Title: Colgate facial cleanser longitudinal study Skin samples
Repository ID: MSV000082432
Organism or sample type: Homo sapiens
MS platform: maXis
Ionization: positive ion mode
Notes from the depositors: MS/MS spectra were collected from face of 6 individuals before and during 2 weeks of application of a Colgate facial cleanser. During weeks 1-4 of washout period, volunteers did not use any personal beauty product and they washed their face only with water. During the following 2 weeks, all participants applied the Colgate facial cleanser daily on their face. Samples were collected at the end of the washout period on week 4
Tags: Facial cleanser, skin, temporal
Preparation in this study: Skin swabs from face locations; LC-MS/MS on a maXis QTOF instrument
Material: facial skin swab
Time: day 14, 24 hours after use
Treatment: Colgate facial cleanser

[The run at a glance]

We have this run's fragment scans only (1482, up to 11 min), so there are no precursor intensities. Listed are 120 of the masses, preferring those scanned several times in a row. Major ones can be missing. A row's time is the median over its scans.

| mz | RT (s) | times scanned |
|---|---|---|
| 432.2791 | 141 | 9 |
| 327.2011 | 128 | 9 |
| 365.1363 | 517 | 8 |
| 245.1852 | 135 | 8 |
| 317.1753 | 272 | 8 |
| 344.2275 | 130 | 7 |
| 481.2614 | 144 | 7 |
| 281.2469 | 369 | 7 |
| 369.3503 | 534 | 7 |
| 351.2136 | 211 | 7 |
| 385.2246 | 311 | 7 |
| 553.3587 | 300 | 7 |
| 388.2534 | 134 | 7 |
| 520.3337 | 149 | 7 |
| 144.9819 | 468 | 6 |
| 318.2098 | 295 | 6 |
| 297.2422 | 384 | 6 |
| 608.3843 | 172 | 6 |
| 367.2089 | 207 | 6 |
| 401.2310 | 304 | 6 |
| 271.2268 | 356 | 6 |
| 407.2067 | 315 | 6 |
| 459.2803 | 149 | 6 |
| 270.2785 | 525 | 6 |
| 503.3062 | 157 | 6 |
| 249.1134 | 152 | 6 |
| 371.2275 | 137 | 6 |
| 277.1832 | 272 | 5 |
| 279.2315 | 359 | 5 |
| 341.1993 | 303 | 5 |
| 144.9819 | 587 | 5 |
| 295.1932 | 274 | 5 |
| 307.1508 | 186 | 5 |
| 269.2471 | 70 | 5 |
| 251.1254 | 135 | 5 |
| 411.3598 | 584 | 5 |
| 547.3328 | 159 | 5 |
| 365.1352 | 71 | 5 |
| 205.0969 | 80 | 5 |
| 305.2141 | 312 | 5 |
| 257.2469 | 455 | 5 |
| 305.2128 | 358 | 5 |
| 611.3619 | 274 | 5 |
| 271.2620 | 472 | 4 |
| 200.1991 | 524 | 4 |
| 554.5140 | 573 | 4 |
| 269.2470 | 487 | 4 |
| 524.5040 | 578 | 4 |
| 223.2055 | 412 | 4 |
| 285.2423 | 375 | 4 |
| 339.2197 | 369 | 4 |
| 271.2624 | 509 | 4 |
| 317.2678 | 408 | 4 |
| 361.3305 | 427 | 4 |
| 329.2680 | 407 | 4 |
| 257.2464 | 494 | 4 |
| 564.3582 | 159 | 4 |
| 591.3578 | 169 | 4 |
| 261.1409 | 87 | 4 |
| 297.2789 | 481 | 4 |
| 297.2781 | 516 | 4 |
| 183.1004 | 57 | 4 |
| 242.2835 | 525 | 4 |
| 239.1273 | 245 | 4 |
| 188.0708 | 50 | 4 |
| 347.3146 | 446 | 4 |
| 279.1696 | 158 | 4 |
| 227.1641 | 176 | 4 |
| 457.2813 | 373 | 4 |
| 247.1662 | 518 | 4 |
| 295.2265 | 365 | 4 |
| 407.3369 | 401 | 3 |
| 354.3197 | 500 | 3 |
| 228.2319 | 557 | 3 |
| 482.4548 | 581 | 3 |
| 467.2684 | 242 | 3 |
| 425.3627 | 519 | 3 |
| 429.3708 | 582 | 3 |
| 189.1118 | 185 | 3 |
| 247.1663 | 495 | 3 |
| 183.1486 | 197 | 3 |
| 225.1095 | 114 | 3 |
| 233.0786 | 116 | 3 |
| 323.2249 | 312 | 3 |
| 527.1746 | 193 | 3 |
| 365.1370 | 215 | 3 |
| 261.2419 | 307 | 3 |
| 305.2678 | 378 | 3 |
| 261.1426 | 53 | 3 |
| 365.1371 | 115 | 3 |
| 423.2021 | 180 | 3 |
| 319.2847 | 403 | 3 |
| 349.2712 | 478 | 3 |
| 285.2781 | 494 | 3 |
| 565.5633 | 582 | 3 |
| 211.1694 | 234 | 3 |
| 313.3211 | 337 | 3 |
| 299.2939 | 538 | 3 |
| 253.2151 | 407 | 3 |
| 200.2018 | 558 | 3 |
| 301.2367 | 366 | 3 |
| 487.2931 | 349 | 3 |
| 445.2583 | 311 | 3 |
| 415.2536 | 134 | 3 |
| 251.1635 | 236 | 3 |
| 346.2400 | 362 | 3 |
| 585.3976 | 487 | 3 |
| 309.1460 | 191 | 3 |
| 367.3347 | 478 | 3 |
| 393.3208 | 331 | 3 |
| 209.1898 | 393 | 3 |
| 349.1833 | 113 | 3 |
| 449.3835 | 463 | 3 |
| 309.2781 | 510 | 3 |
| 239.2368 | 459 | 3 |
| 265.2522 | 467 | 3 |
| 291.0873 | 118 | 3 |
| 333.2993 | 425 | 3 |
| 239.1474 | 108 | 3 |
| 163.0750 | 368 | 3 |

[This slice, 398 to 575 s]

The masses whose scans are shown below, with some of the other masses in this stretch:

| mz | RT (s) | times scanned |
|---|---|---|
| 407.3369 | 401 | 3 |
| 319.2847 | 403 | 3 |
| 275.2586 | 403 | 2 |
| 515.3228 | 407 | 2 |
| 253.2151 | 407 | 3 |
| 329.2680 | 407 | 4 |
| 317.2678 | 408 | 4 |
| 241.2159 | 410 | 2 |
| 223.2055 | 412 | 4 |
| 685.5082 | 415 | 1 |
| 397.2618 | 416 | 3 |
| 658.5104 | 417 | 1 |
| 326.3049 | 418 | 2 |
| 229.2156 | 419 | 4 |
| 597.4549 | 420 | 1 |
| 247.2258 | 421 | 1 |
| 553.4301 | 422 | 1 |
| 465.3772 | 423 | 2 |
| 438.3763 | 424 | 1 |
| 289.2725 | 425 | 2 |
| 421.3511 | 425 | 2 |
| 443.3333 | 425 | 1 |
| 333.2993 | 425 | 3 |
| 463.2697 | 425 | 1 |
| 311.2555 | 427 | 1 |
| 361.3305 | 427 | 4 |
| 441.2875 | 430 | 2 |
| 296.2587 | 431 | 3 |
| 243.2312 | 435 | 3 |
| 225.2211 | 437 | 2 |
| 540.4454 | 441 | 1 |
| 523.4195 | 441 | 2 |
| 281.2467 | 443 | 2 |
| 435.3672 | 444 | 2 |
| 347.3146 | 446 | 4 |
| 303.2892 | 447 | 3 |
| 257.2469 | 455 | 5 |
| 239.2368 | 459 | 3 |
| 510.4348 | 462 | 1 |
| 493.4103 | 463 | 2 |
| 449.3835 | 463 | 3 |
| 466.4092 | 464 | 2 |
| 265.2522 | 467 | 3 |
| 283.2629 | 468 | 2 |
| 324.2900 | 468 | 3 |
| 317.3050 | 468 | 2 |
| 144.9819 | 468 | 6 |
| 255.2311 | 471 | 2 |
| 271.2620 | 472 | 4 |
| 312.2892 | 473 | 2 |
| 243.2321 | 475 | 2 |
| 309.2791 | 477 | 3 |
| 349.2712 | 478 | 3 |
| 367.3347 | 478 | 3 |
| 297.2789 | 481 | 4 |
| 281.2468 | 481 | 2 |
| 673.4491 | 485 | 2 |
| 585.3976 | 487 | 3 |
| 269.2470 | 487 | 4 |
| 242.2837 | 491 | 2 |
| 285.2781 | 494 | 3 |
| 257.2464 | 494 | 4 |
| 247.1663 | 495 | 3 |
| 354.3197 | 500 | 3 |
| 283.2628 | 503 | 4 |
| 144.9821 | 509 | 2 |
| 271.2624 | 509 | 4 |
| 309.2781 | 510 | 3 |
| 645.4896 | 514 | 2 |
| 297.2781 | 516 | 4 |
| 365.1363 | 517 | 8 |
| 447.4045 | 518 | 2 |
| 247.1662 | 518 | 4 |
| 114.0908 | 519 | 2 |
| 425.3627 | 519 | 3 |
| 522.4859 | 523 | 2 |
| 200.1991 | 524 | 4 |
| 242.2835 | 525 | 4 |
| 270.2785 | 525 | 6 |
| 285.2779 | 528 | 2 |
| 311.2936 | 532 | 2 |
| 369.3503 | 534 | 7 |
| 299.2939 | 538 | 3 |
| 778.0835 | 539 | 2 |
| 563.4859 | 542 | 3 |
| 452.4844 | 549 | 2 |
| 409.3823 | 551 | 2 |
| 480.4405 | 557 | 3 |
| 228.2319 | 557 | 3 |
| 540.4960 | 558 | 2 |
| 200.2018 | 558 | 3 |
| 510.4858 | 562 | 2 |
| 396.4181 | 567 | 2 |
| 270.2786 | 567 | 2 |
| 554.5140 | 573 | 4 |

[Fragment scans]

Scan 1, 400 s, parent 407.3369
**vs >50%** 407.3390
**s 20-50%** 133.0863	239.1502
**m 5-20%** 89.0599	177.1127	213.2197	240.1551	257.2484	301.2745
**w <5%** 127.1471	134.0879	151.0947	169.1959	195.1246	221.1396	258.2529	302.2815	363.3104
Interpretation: Level 3: C22H46O6 | [M+H]+ | Laureth-5 or isomer | CCCCCCCCCCCCOCCOCCOCCOCCOCCO Branching and double-bond position are not determined by this spectrum.
Peak assignments: 407.3390 C22H47O6+ precursor; 239.1502 C10H23O6+ (C12H24 lost); 169.1959 C12H25+; 127.1471 C9H19+

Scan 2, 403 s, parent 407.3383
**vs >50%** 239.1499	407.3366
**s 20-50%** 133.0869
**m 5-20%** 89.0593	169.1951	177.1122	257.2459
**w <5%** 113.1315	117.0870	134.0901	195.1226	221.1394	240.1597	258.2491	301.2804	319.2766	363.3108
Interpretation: Tentative: Laureth-5 (C22H46O6, [M+H]+), CCCCCCCCCCCCOCCOCCOCCOCCOCCO, or a close isomer. Chain isomers are possible. Belongs to Organic oxygen compounds > Organooxygen compounds.
Peak assignments: 407.3366 C22H47O6+ precursor; 239.1499 C10H23O6+ (C12H24 lost); 195.1226 C8H19O5+; 169.1951 C12H25+; 113.1315 C8H17+

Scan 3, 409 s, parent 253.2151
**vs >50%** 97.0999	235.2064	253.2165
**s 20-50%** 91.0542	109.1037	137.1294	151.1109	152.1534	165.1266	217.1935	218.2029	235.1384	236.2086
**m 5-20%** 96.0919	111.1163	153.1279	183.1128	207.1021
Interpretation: Composition C16H29O2+; not identified further.
Peak assignments: 253.2165 C16H29O2+ precursor; 235.2064 C16H27O+ (H2O lost); 217.1935 C16H25+ (2 H2O lost); 165.1266 C11H17O+ (C5H12O lost); 153.1279 C10H17O+ (C6H12O lost); 151.1109 C10H15O+ (C6H14O lost); 111.1163 C8H15+ (C8H14O2 lost); 97.0999 C7H13+ (C9H16O2 lost); 91.0542 C7H7+

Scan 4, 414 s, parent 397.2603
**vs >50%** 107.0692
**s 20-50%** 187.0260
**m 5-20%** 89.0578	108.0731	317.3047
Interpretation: [M+H]+ of C19H40O6S; a weak lead is 2-(2-pentadecoxyethoxy)ethyl hydrogen sulfate, CCCCCCCCCCCCCCCOCCOCCOS(=O)(=O)O or something close to it.
Peak assignments: 317.3047 C19H41O3+ (SO3 lost); 187.0260 C4H11O6S+; 107.0692 C4H11O3+

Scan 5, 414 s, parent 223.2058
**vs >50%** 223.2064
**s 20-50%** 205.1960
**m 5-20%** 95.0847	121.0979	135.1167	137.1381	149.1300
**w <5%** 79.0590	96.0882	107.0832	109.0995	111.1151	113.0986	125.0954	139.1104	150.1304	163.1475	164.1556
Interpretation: Composition C15H27O+; not identified further. This scan alone may not settle the call.
Peak assignments: 223.2064 C15H27O+ precursor; 205.1960 C15H25+ (H2O lost); 163.1475 C12H19+ (C3H8O lost); 139.1104 C9H15O+ (C6H12 lost); 135.1167 C10H15+ (C5H12O lost); 125.0954 C8H13O+ (C7H14 lost); 95.0847 C7H11+ (C8H16O lost)

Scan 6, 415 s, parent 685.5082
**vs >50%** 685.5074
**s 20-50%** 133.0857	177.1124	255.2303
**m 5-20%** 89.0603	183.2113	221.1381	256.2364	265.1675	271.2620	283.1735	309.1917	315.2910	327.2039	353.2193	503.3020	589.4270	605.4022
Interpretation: Likely formula C35H72O12 ([M+H]+, ion C35H73O12+). Class: Organooxygen compounds.
Peak assignments: 685.5074 C35H73O12+ precursor; 589.4270 C32H61O9+; 503.3020 C22H47O12+ (C13H26 lost); 353.2193 C16H33O8+; 315.2910 C19H39O3+; 309.1917 C14H29O7+; 283.1735 C12H27O7+; 271.2620 C17H35O2+; 255.2303 C16H31O2+; 221.1381 C10H21O5+; 183.2113 C13H27+; 177.1124 C8H17O4+; 133.0857 C6H13O3+; 89.0603 C4H9O2+
Chance of each structure for C35H72O12 [M+H]+: 0.32 CCCCCCCCCCCCCOCCOCCOCCOCCOCCOCCOCCOCCOCCOCCOCCO; 0.68 not listed

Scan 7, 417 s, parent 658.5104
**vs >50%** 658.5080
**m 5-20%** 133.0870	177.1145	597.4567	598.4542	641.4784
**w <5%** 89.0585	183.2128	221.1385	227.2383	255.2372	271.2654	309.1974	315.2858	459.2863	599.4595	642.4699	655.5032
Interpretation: Tentative composition C33H72NO11+. Class: Organooxygen compounds.
Peak assignments: 658.5080 C33H72NO11+ precursor; 641.4784 C33H69O11+ (NH3 lost); 598.4542 C30H64NO10+ (C3H8O lost); 597.4567 C31H65O10+ (C2H7NO lost); 227.2383 C15H31O+; 221.1385 C10H21O5+; 133.0870 C6H13O3+; 89.0585 C4H9O2+

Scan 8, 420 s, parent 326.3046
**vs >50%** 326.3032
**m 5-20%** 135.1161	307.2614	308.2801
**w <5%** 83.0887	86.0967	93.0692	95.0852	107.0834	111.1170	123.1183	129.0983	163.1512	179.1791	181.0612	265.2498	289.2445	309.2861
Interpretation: Tentative composition C20H40NO2+.

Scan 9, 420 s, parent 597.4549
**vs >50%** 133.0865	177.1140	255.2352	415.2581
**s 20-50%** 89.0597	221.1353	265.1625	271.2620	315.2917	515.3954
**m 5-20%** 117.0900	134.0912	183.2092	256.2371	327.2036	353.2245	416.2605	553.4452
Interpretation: Tentative composition C31H65O10+. This scan alone may not settle the call.

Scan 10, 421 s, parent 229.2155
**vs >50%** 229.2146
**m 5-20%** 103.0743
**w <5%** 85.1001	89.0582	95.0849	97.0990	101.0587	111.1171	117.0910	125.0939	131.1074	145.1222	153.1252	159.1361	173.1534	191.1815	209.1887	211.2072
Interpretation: Likely the lipid FA 14:0 (C14H28O2, [M+H]+).
Peak assignments: 229.2146 C14H29O2+ precursor; 173.1534 C10H21O2+ (C4H8 lost); 145.1222 C8H17O2+ (C6H12 lost); 131.1074 C7H15O2+ (C7H14 lost); 117.0910 C6H13O2+ (C8H16 lost); 111.1171 C8H15+ (C6H14O2 lost); 103.0743 C5H11O2+ (C9H18 lost); 101.0587 C5H9O2+ (C9H20 lost); 95.0849 C7H11+; 85.1001 C6H13+ (C8H16O2 lost)

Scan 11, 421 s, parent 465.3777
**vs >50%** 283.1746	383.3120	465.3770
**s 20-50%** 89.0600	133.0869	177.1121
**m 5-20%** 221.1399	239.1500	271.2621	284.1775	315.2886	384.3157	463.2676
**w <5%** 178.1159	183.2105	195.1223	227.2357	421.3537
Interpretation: Likely formula C25H52O7 ([M+H]+, ion C25H53O7+).
Peak assignments: 465.3770 C25H53O7+ precursor; 421.3537 C23H49O6+ (C2H4O lost); 383.3120 C23H43O4+; 315.2886 C19H39O3+ (C6H14O4 lost); 283.1746 C12H27O7+ (C13H26 lost); 271.2621 C17H35O2+ (C8H18O5 lost); 239.1500 C10H23O6+; 227.2357 C15H31O+; 195.1223 C8H19O5+; 183.2105 C13H27+
Chance of each structure for C25H52O7 [M+H]+: 0.28 CCCCCCCCCCCCCOCCOCCOCCOCCOCCOCCO; 0.12 CC(C)CCCCCCCCCCOCCOCCOCCOCCOCCOCCO; 0.60 not listed

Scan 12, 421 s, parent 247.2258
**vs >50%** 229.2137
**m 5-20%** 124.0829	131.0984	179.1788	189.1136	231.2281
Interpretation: Tentative composition C14H31O3+. This scan alone may not settle the call.

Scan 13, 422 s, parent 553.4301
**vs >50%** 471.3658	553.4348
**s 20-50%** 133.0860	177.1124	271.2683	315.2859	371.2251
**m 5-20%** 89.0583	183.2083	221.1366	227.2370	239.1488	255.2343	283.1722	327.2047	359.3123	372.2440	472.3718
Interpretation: Tentative composition C29H61O9+.
Peak assignments: 553.4348 C29H61O9+ precursor; 471.3658 C27H51O6+; 371.2251 C16H35O9+ (C13H26 lost); 359.3123 C21H43O4+ (C8H18O5 lost); 239.1488 C10H23O6+; 227.2370 C15H31O+; 221.1366 C10H21O5+; 177.1124 C8H17O4+; 133.0860 C6H13O3+; 89.0583 C4H9O2+

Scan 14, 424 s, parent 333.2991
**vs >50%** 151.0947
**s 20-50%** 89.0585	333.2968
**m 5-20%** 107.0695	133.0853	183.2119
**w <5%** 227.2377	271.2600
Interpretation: Composition C19H41O4+; not identified further. This scan alone may not settle the call. Some main peaks are unassigned, so the spectrum may be mixed.

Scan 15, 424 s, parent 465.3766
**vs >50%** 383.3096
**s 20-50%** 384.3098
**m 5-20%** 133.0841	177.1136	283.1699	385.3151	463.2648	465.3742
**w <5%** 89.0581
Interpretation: Tentative composition C25H53O7+. This scan alone may not settle the call. Some main peaks are unassigned, so the spectrum may be mixed.

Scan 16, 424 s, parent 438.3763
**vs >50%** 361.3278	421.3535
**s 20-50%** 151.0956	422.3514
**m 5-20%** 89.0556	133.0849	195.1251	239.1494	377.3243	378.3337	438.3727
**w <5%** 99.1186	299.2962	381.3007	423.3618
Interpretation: Tentative composition C23H52NO6+. This ion alone may not settle the call.
Peak assignments: 421.3535 C23H49O6+ (NH3 lost); 377.3243 C21H45O5+ (C2H7NO lost); 361.3278 C21H45O4+ (C2H7NO2 lost); 239.1494 C10H23O6+ (C13H29N lost); 151.0956 C6H15O4+

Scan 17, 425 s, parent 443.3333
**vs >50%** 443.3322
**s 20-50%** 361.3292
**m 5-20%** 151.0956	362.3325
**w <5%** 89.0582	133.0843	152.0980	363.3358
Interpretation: Likely formula C23H48O6 ([M+Na]+, ion C23H48NaO6+). This ion alone may not settle the call.
Peak assignments: 443.3322 C23H48NaO6+ precursor; 361.3292 C21H45O4+ (C2H3NaO2 lost); 151.0956 C6H15O4+

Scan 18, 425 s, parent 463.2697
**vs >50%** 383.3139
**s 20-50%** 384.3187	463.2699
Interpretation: Likely 2-[2-(2-pentadecoxyethoxy)ethoxy]ethyl hydrogen sulfate, CCCCCCCCCCCCCCCOCCOCCOCCOS(=O)(=O)O or a close isomer (C21H44O7S, [M+Na]+). Class: Organic sulfuric acids and derivatives.
Peak assignments: 463.2699 C21H44NaO7S+ precursor; 383.3139 C21H44NaO4+ (SO3 lost)

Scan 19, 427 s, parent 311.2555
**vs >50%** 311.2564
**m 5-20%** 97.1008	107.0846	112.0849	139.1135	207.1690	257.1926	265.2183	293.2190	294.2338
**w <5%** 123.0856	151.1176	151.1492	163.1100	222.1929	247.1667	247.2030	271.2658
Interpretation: Tentative composition C19H35O3+. This scan alone may not settle the call.

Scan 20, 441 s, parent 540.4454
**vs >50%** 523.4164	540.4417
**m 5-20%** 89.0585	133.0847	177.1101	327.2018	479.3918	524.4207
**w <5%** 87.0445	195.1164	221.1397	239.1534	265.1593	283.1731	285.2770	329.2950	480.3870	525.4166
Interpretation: [M+NH4]+ of C28H58O8; a weak lead is CCCCCCCCCCCCCCOCCOCCOCCOCCOCCOCCOCCO or something close to it.
Peak assignments: 540.4417 C28H62NO8+ precursor; 523.4164 C28H59O8+ (NH3 lost); 480.3870 C25H54NO7+ (C3H8O lost); 479.3918 C26H55O7+ (C2H7NO lost); 327.2018 C14H31O8+; 285.2770 C18H37O2+; 283.1731 C12H27O7+

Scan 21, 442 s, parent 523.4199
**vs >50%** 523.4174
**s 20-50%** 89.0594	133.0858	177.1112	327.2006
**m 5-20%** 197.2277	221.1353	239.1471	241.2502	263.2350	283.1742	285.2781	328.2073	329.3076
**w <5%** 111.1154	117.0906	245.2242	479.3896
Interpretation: Comes out with scan 20, and the two masses fit one molecule, C28H58O8, as [M+NH4]+ there and [M+H]+ here. So this ion is probably C28H59O8+.
Peak assignments: 523.4174 C28H59O8+ precursor; 479.3896 C26H55O7+ (C2H4O lost); 327.2006 C14H31O8+ (C14H28 lost); 285.2781 C18H37O2+; 283.1742 C12H27O7+; 263.2350 C18H31O+; 245.2242 C18H29+; 241.2502 C16H33O+; 239.1471 C10H23O6+; 197.2277 C14H29+; 117.0906 C6H13O2+; 111.1154 C8H15+
Chance of each structure for C28H58O8 [M+H]+: 0.45 CCCCCCCCCCCCCCOCCOCCOCCOCCOCCOCCOCCO; 0.55 not listed

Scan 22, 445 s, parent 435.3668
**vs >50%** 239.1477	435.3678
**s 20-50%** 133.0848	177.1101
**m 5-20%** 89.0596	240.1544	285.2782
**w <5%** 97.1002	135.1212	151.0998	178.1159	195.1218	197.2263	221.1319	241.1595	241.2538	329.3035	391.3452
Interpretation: Likely formula C24H50O6 ([M+H]+, ion C24H51O6+). Class: Organooxygen compounds.
Peak assignments: 435.3678 C24H51O6+ precursor; 329.3035 C20H41O3+ (C4H10O3 lost); 285.2782 C18H37O2+ (C6H14O4 lost); 241.2538 C16H33O+ (C8H18O5 lost); 239.1477 C10H23O6+ (C14H28 lost); 197.2263 C14H29+; 195.1218 C8H19O5+; 97.1002 C7H13+
Chance of each structure for C24H50O6 [M+H]+: 0.51 CCCCCCCCCCCCCCOCCOCCOCCOCCOCCO; 0.49 not listed

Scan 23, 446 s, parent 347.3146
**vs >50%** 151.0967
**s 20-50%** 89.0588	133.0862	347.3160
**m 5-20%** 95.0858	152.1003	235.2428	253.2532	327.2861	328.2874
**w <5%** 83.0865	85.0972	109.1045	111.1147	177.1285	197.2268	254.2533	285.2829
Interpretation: Likely formula C20H42O4 ([M+H]+, ion C20H43O4+).
Peak assignments: 347.3160 C20H43O4+ precursor; 253.2532 C17H33O+; 235.2428 C17H31+; 197.2268 C14H29+ (C6H14O4 lost); 151.0967 C6H15O4+ (C14H28 lost); 95.0858 C7H11+
Chance of each structure for C20H42O4 [M+H]+: 0.60 2-[2-(2-tetradecoxyethoxy)ethoxy]ethanol, CCCCCCCCCCCCCCOCCOCCOCCO; 0.40 not listed

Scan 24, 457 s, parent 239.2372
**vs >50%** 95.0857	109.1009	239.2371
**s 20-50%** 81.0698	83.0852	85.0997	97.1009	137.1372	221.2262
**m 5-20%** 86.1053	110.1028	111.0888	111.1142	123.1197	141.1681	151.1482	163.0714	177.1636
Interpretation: Composition C16H31O+; not identified further. Class: Fatty Acyls.
Peak assignments: 239.2371 C16H31O+ precursor; 221.2262 C16H29+ (H2O lost); 177.1636 C13H21+; 151.1482 C11H19+ (C5H12O lost); 109.1009 C8H13+ (C8H18O lost); 97.1009 C7H13+ (C9H18O lost); 95.0857 C7H11+ (C9H20O lost); 85.0997 C6H13+ (C10H18O lost); 83.0852 C6H11+ (C10H20O lost); 81.0698 C6H9+ (C10H22O lost)

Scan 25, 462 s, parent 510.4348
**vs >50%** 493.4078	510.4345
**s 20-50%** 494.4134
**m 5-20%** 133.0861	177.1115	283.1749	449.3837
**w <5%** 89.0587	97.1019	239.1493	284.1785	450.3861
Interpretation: [M+NH4]+ of C27H56O7; a weak lead is CCCCCCCCCCCCCCCOCCOCCOCCOCCOCCOCCO or something close to it. Class: Organooxygen compounds.
Peak assignments: 510.4345 C27H60NO7+ precursor; 493.4078 C27H57O7+ (NH3 lost); 449.3837 C25H53O6+ (C2H7NO lost); 283.1749 C12H27O7+

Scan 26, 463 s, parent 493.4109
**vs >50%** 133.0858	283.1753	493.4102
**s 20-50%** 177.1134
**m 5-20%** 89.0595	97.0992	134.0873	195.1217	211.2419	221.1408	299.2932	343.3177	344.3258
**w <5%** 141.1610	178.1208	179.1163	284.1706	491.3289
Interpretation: Comes out with scan 25, and together they fit one molecule, C27H56O7, as [M+NH4]+ there and [M+H]+ here. The ion is then C27H57O7+.
Peak assignments: 493.4102 C27H57O7+ precursor; 343.3177 C21H43O3+ (C6H14O4 lost); 299.2932 C19H39O2+ (C8H18O5 lost); 283.1753 C12H27O7+; 211.2419 C15H31+; 195.1217 C8H19O5+
Chance of each structure for C27H56O7 [M+H]+: 0.45 CCCCCCCCCCCCCCCOCCOCCOCCOCCOCCOCCO; 0.04 CC(C)CCCC(C)CCCC(C)CCOCCOCCOCCOCCOCCOCCO; 0.51 not listed

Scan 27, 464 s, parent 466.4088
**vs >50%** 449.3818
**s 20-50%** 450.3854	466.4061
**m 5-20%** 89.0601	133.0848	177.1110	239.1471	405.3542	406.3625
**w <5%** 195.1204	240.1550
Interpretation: [M+NH4]+ of C25H52O6; a weak lead is CCCCCCCCCCCCCCCOCCOCCOCCOCCOCCO or something close to it. Class: Organooxygen compounds.
Peak assignments: 466.4061 C25H56NO6+ precursor; 449.3818 C25H53O6+ (NH3 lost); 405.3542 C23H49O5+ (C2H7NO lost); 239.1471 C10H23O6+

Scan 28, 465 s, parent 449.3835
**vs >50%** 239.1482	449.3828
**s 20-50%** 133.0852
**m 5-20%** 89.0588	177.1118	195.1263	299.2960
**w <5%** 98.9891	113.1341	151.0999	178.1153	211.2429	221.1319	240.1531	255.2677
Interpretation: Comes out with scan 27, and together they fit one molecule, C25H52O6, as [M+NH4]+ there and [M+H]+ here. The ion is then C25H53O6+.
Peak assignments: 449.3828 C25H53O6+ precursor; 299.2960 C19H39O2+ (C6H14O4 lost); 239.1482 C10H23O6+; 211.2429 C15H31+

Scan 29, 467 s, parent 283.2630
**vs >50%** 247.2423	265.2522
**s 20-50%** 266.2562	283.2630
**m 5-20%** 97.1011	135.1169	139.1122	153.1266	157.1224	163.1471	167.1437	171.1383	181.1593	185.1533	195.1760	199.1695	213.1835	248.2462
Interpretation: Composition C18H35O2+; not identified further.
Peak assignments: 283.2630 C18H35O2+ precursor; 265.2522 C18H33O+ (H2O lost); 247.2423 C18H31+ (2 H2O lost); 213.1835 C13H25O2+ (C5H10 lost); 199.1695 C12H23O2+ (C6H12 lost); 185.1533 C11H21O2+ (C7H14 lost); 181.1593 C12H21O+ (C6H14O lost); 171.1383 C10H19O2+ (C8H16 lost); 167.1437 C11H19O+ (C7H16O lost); 157.1224 C9H17O2+ (C9H18 lost); 153.1266 C10H17O+ (C8H18O lost); 139.1122 C9H15O+ (C9H20O lost); 135.1169 C10H15+; 97.1011 C7H13+ (C11H22O2 lost)

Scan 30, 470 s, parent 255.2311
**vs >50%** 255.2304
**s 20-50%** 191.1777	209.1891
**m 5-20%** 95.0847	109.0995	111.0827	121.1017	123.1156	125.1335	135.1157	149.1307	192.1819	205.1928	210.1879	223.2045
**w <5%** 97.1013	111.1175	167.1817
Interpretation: Composition C16H31O2+; not identified further. Class: Fatty Acyls.
Peak assignments: 255.2304 C16H31O2+ precursor; 223.2045 C15H27O+ (CH4O lost); 209.1891 C14H25O+ (C2H6O lost); 191.1777 C14H23+; 135.1157 C10H15+; 125.1335 C9H17+ (C7H14O2 lost); 123.1156 C9H15+ (C7H16O2 lost); 121.1017 C9H13+; 111.1175 C8H15+ (C8H16O2 lost); 97.1013 C7H13+ (C9H18O2 lost); 95.0847 C7H11+ (C9H20O2 lost)

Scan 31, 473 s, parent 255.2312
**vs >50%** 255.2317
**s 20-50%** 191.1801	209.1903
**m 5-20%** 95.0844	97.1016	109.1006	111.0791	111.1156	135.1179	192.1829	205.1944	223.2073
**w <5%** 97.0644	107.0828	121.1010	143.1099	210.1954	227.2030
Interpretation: Composition C16H31O2+; not identified further.
Peak assignments: 255.2317 C16H31O2+ precursor; 209.1903 C14H25O+ (C2H6O lost); 205.1944 C15H25+; 191.1801 C14H23+; 135.1179 C10H15+; 121.1010 C9H13+; 111.1156 C8H15+ (C8H16O2 lost); 111.0791 C7H11O+ (C9H20O lost); 109.1006 C8H13+ (C8H18O2 lost); 97.1016 C7H13+ (C9H18O2 lost); 97.0644 C6H9O+ (C10H22O lost); 95.0844 C7H11+ (C9H20O2 lost)

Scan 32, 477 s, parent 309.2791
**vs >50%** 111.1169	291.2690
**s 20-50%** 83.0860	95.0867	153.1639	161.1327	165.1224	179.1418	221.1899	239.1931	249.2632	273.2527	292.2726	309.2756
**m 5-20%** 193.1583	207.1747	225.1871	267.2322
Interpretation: Composition C20H37O2+; not identified further.
Peak assignments: 309.2756 C20H37O2+ precursor; 291.2690 C20H35O+ (H2O lost); 267.2322 C17H31O2+ (C3H6 lost); 221.1899 C15H25O+ (C5H12O lost); 207.1747 C14H23O+ (C6H14O lost); 193.1583 C13H21O+ (C7H16O lost); 179.1418 C12H19O+ (C8H18O lost); 161.1327 C12H17+; 153.1639 C11H21+ (C9H16O2 lost); 111.1169 C8H15+ (C12H22O2 lost); 95.0867 C7H11+; 83.0860 C6H11+

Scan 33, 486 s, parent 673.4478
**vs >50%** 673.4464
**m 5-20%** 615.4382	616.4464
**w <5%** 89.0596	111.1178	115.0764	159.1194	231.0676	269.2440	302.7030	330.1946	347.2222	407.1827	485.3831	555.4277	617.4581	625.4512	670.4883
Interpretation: Small ions: 115.0764 C6H11O2+, 111.1178 C8H15+, 89.0596 C4H9O2+. No formula scored well. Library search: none.

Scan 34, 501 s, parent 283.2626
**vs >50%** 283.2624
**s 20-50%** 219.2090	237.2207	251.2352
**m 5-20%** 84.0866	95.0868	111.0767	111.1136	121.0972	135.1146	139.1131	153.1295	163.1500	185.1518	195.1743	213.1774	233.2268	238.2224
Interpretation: Composition C18H35O2+; not identified further.
Peak assignments: 283.2624 C18H35O2+ precursor; 251.2352 C17H31O+ (CH4O lost); 237.2207 C16H29O+ (C2H6O lost); 233.2268 C17H29+; 219.2090 C16H27+; 195.1743 C13H23O+ (C5H12O lost); 185.1518 C11H21O2+ (C7H14 lost)

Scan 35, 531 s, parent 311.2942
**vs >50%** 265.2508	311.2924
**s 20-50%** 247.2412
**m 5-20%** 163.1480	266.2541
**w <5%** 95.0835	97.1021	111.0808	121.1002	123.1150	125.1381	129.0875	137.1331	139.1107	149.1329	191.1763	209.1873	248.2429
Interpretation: Likely formula C20H38O2 ([M+H]+, ion C20H39O2+). Class: Fatty Acyls.
Peak assignments: 311.2924 C20H39O2+ precursor; 265.2508 C18H33O+ (C2H6O lost); 247.2412 C18H31+; 163.1480 C12H19+; 149.1329 C11H17+; 139.1107 C9H15O+ (C11H24O lost); 137.1331 C10H17+ (C10H22O2 lost); 121.1002 C9H13+; 111.0808 C7H11O+; 97.1021 C7H13+

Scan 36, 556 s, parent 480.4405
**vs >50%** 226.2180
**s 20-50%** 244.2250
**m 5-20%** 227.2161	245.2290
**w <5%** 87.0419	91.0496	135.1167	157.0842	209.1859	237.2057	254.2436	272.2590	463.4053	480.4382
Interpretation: Composition C30H58NO3+; not identified further.
Peak assignments: 480.4382 C30H58NO3+ precursor; 244.2250 C14H30NO2+; 226.2180 C14H28NO+; 135.1167 C10H15+

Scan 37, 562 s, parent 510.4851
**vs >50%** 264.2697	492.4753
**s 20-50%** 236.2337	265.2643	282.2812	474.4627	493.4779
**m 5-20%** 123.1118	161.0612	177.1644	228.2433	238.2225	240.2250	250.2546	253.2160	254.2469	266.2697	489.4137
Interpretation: The fragments point to ceramide: Cer 18:1;O2/14:0, C32H63NO3, [M+H]+.
Peak assignments: 492.4753 C32H62NO2+ (H2O lost); 474.4627 C32H60NO+ (2 H2O lost); 264.2697 C18H34N+; 254.2469 C16H32NO+; 253.2160 C16H29O2+; 250.2546 C17H32N+; 177.1644 C13H21+

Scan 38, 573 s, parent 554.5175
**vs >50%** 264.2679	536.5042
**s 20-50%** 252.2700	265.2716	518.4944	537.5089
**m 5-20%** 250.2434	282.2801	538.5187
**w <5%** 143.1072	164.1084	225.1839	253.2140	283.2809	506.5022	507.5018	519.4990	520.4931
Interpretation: Likely formula C34H67NO4 ([M+H]+, ion C34H68NO4+). Class: Organooxygen compounds.
Peak assignments: 536.5042 C34H66NO3+ (H2O lost); 518.4944 C34H64NO2+ (2 H2O lost); 282.2801 C18H36NO+; 264.2679 C18H34N+; 252.2700 C17H34N+

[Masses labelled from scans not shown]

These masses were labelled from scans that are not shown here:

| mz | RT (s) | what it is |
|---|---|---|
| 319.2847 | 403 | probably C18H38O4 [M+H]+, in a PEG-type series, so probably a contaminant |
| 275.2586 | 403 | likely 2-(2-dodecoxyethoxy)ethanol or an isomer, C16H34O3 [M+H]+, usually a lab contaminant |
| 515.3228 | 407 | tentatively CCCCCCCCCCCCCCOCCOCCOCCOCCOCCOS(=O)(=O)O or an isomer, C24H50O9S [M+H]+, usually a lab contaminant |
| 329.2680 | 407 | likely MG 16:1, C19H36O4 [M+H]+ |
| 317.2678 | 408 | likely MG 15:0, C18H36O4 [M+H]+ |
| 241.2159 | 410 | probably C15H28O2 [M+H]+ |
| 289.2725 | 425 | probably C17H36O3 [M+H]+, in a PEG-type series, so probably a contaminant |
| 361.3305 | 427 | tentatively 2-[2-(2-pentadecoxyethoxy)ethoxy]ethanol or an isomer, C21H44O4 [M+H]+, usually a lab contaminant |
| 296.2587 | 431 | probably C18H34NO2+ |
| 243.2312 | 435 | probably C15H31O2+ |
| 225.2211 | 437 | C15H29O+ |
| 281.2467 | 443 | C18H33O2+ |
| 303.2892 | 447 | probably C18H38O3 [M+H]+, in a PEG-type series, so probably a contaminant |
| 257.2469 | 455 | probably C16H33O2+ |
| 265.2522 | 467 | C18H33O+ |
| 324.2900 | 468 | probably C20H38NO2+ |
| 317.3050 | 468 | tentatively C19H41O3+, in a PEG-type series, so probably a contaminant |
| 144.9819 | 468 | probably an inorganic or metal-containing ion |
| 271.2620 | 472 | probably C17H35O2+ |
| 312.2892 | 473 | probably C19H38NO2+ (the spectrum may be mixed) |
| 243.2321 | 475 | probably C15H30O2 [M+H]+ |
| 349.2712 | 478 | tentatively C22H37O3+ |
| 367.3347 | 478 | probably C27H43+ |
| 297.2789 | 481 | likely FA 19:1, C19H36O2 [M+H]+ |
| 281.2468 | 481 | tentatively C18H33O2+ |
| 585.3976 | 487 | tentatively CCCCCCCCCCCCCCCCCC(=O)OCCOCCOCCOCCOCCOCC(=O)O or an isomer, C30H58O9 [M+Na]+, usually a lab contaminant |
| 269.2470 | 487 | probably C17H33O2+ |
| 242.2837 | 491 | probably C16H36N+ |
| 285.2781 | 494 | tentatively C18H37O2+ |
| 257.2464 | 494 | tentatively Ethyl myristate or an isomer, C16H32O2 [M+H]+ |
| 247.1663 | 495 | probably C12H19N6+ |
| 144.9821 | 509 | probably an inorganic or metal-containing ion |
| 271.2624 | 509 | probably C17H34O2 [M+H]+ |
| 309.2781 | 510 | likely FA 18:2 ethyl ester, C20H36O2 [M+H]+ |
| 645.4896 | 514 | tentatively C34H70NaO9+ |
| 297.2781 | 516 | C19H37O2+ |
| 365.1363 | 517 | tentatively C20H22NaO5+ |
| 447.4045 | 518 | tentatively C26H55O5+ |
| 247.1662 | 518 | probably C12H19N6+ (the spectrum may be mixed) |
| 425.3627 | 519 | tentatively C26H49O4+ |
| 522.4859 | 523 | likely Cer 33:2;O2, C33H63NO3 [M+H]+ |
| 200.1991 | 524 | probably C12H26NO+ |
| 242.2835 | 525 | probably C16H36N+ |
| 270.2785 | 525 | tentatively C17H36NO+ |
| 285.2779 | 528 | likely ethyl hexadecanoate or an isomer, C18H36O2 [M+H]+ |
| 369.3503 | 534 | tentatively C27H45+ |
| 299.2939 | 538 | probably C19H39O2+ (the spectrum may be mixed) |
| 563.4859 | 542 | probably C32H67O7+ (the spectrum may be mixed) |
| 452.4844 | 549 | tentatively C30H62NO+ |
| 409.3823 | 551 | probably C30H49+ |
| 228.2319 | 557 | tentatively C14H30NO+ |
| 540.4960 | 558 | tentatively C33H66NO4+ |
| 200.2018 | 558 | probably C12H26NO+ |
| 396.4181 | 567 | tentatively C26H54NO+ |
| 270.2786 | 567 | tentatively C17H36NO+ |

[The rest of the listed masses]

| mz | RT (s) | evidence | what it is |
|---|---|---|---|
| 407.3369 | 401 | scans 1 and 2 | tentatively Laureth-5 or an isomer, C22H46O6 [M+H]+, usually a lab contaminant |
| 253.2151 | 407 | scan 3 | C16H29O2+ |
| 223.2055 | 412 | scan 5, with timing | probably [M+H-H2O]+ of the molecule that gives 241.2159 (C15H28O2) |
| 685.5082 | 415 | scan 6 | probably C35H72O12 [M+H]+ |
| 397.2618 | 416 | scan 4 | tentatively 2-(2-pentadecoxyethoxy)ethyl hydrogen sulfate or an isomer, C19H40O6S [M+H]+, usually a lab contaminant |
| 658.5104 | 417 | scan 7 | tentatively C33H72NO11+ |
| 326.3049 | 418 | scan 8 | tentatively C20H40NO2+ |
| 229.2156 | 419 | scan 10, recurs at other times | likely FA 14:0, C14H28O2 [M+H]+ (perhaps background, or a peak's tail) |
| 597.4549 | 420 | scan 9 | tentatively C31H65O10+ |
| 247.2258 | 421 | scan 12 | tentatively C14H31O3+ |
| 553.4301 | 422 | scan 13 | tentatively C29H61O9+ |
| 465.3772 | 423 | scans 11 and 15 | probably C25H52O7 [M+H]+, in a PEG-type series, so probably a contaminant |
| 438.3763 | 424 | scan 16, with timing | probably [M+NH4]+ of the molecule that gives 443.3333 (C23H48O6) |
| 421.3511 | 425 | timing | probably [M+H]+ of the molecule that gives 443.3333 (C23H48O6) |
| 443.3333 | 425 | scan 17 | probably C23H48O6 [M+Na]+ |
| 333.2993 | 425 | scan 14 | probably C19H41O4+ (the spectrum may be mixed), in a PEG-type series, so probably a contaminant |
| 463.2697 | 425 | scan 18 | likely 2-[2-(2-pentadecoxyethoxy)ethoxy]ethyl hydrogen sulfate or an isomer, C21H44O7S [M+Na]+, usually a lab contaminant |
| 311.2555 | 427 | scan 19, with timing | tentatively C19H35O3+, though it may just be [M+Na]+ of the molecule that gives 289.2725 (C17H36O3) |
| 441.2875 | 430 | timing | probably [M+H]+ of the molecule that gives 463.2697 (C21H44O7S), usually a lab contaminant |
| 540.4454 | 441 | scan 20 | tentatively CCCCCCCCCCCCCCOCCOCCOCCOCCOCCOCCOCCO or an isomer, C28H58O8 [M+NH4]+, usually a lab contaminant |
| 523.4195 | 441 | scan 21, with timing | probably [M+H]+ of the molecule that gives 540.4454 (tentatively CCCCCCCCCCCCCCOCCOCCOCCOCCOCCOCCOCCO or an isomer), usually a lab contaminant |
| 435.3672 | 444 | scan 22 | probably C24H50O6 [M+H]+, in a PEG-type series, so probably a contaminant |
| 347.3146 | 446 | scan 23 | probably C20H42O4 [M+H]+, in a PEG-type series, so probably a contaminant |
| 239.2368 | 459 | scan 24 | C16H31O+ |
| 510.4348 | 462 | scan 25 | tentatively CCCCCCCCCCCCCCCOCCOCCOCCOCCOCCOCCO or an isomer, C27H56O7 [M+NH4]+, usually a lab contaminant |
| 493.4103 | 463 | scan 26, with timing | probably [M+H]+ of the molecule that gives 510.4348 (tentatively CCCCCCCCCCCCCCCOCCOCCOCCOCCOCCOCCO or an isomer), usually a lab contaminant |
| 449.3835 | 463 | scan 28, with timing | probably [M+H]+ of the molecule that gives 466.4092 (tentatively CCCCCCCCCCCCCCCOCCOCCOCCOCCOCCO or an isomer), usually a lab contaminant |
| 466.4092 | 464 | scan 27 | tentatively CCCCCCCCCCCCCCCOCCOCCOCCOCCOCCO or an isomer, C25H52O6 [M+NH4]+, usually a lab contaminant |
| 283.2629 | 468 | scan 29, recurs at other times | C18H35O2+ (perhaps background, or a peak's tail) |
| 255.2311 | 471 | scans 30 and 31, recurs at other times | C16H31O2+ (perhaps background, or a peak's tail) |
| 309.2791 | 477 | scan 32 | C20H37O2+ |
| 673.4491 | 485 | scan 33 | unknown |
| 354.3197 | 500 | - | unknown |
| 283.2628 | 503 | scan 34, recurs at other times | C18H35O2+ (perhaps background, or a peak's tail) |
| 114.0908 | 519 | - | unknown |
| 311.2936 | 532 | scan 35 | probably C20H38O2 [M+H]+ |
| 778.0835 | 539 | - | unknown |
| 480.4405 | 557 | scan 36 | C30H58NO3+ |
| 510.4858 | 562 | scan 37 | Cer 18:1;O2/14:0, C32H63NO3 [M+H]+ |
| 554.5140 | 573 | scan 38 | probably C34H67NO4 [M+H]+ |

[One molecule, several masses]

- At 410 s, 2 masses probably come from one molecule, C15H28O2: 241.2159 [M+H]+ and 223.2055 [M+H-H2O]+.
- At 425 s, 3 masses probably come from one molecule, C23H48O6: 443.3333 [M+Na]+, 421.3511 [M+H]+ and 438.3763 [M+NH4]+.
- At 425 s, 2 masses probably come from one molecule, likely 2-[2-(2-pentadecoxyethoxy)ethoxy]ethyl hydrogen sulfate or an isomer (C21H44O7S), usually a lab contaminant: 463.2697 [M+Na]+ and 441.2875 [M+H]+.
- At 441 s, 2 masses probably come from one molecule, tentatively CCCCCCCCCCCCCCOCCOCCOCCOCCOCCOCCOCCO or an isomer (C28H58O8), usually a lab contaminant: 540.4454 [M+NH4]+ and 523.4195 [M+H]+.
- At 462 s, 2 masses probably come from one molecule, tentatively CCCCCCCCCCCCCCCOCCOCCOCCOCCOCCOCCO or an isomer (C27H56O7), usually a lab contaminant: 510.4348 [M+NH4]+ and 493.4103 [M+H]+.
- At 464 s, 2 masses probably come from one molecule, tentatively CCCCCCCCCCCCCCCOCCOCCOCCOCCOCCO or an isomer (C25H52O6), usually a lab contaminant: 466.4092 [M+NH4]+ and 449.3835 [M+H]+.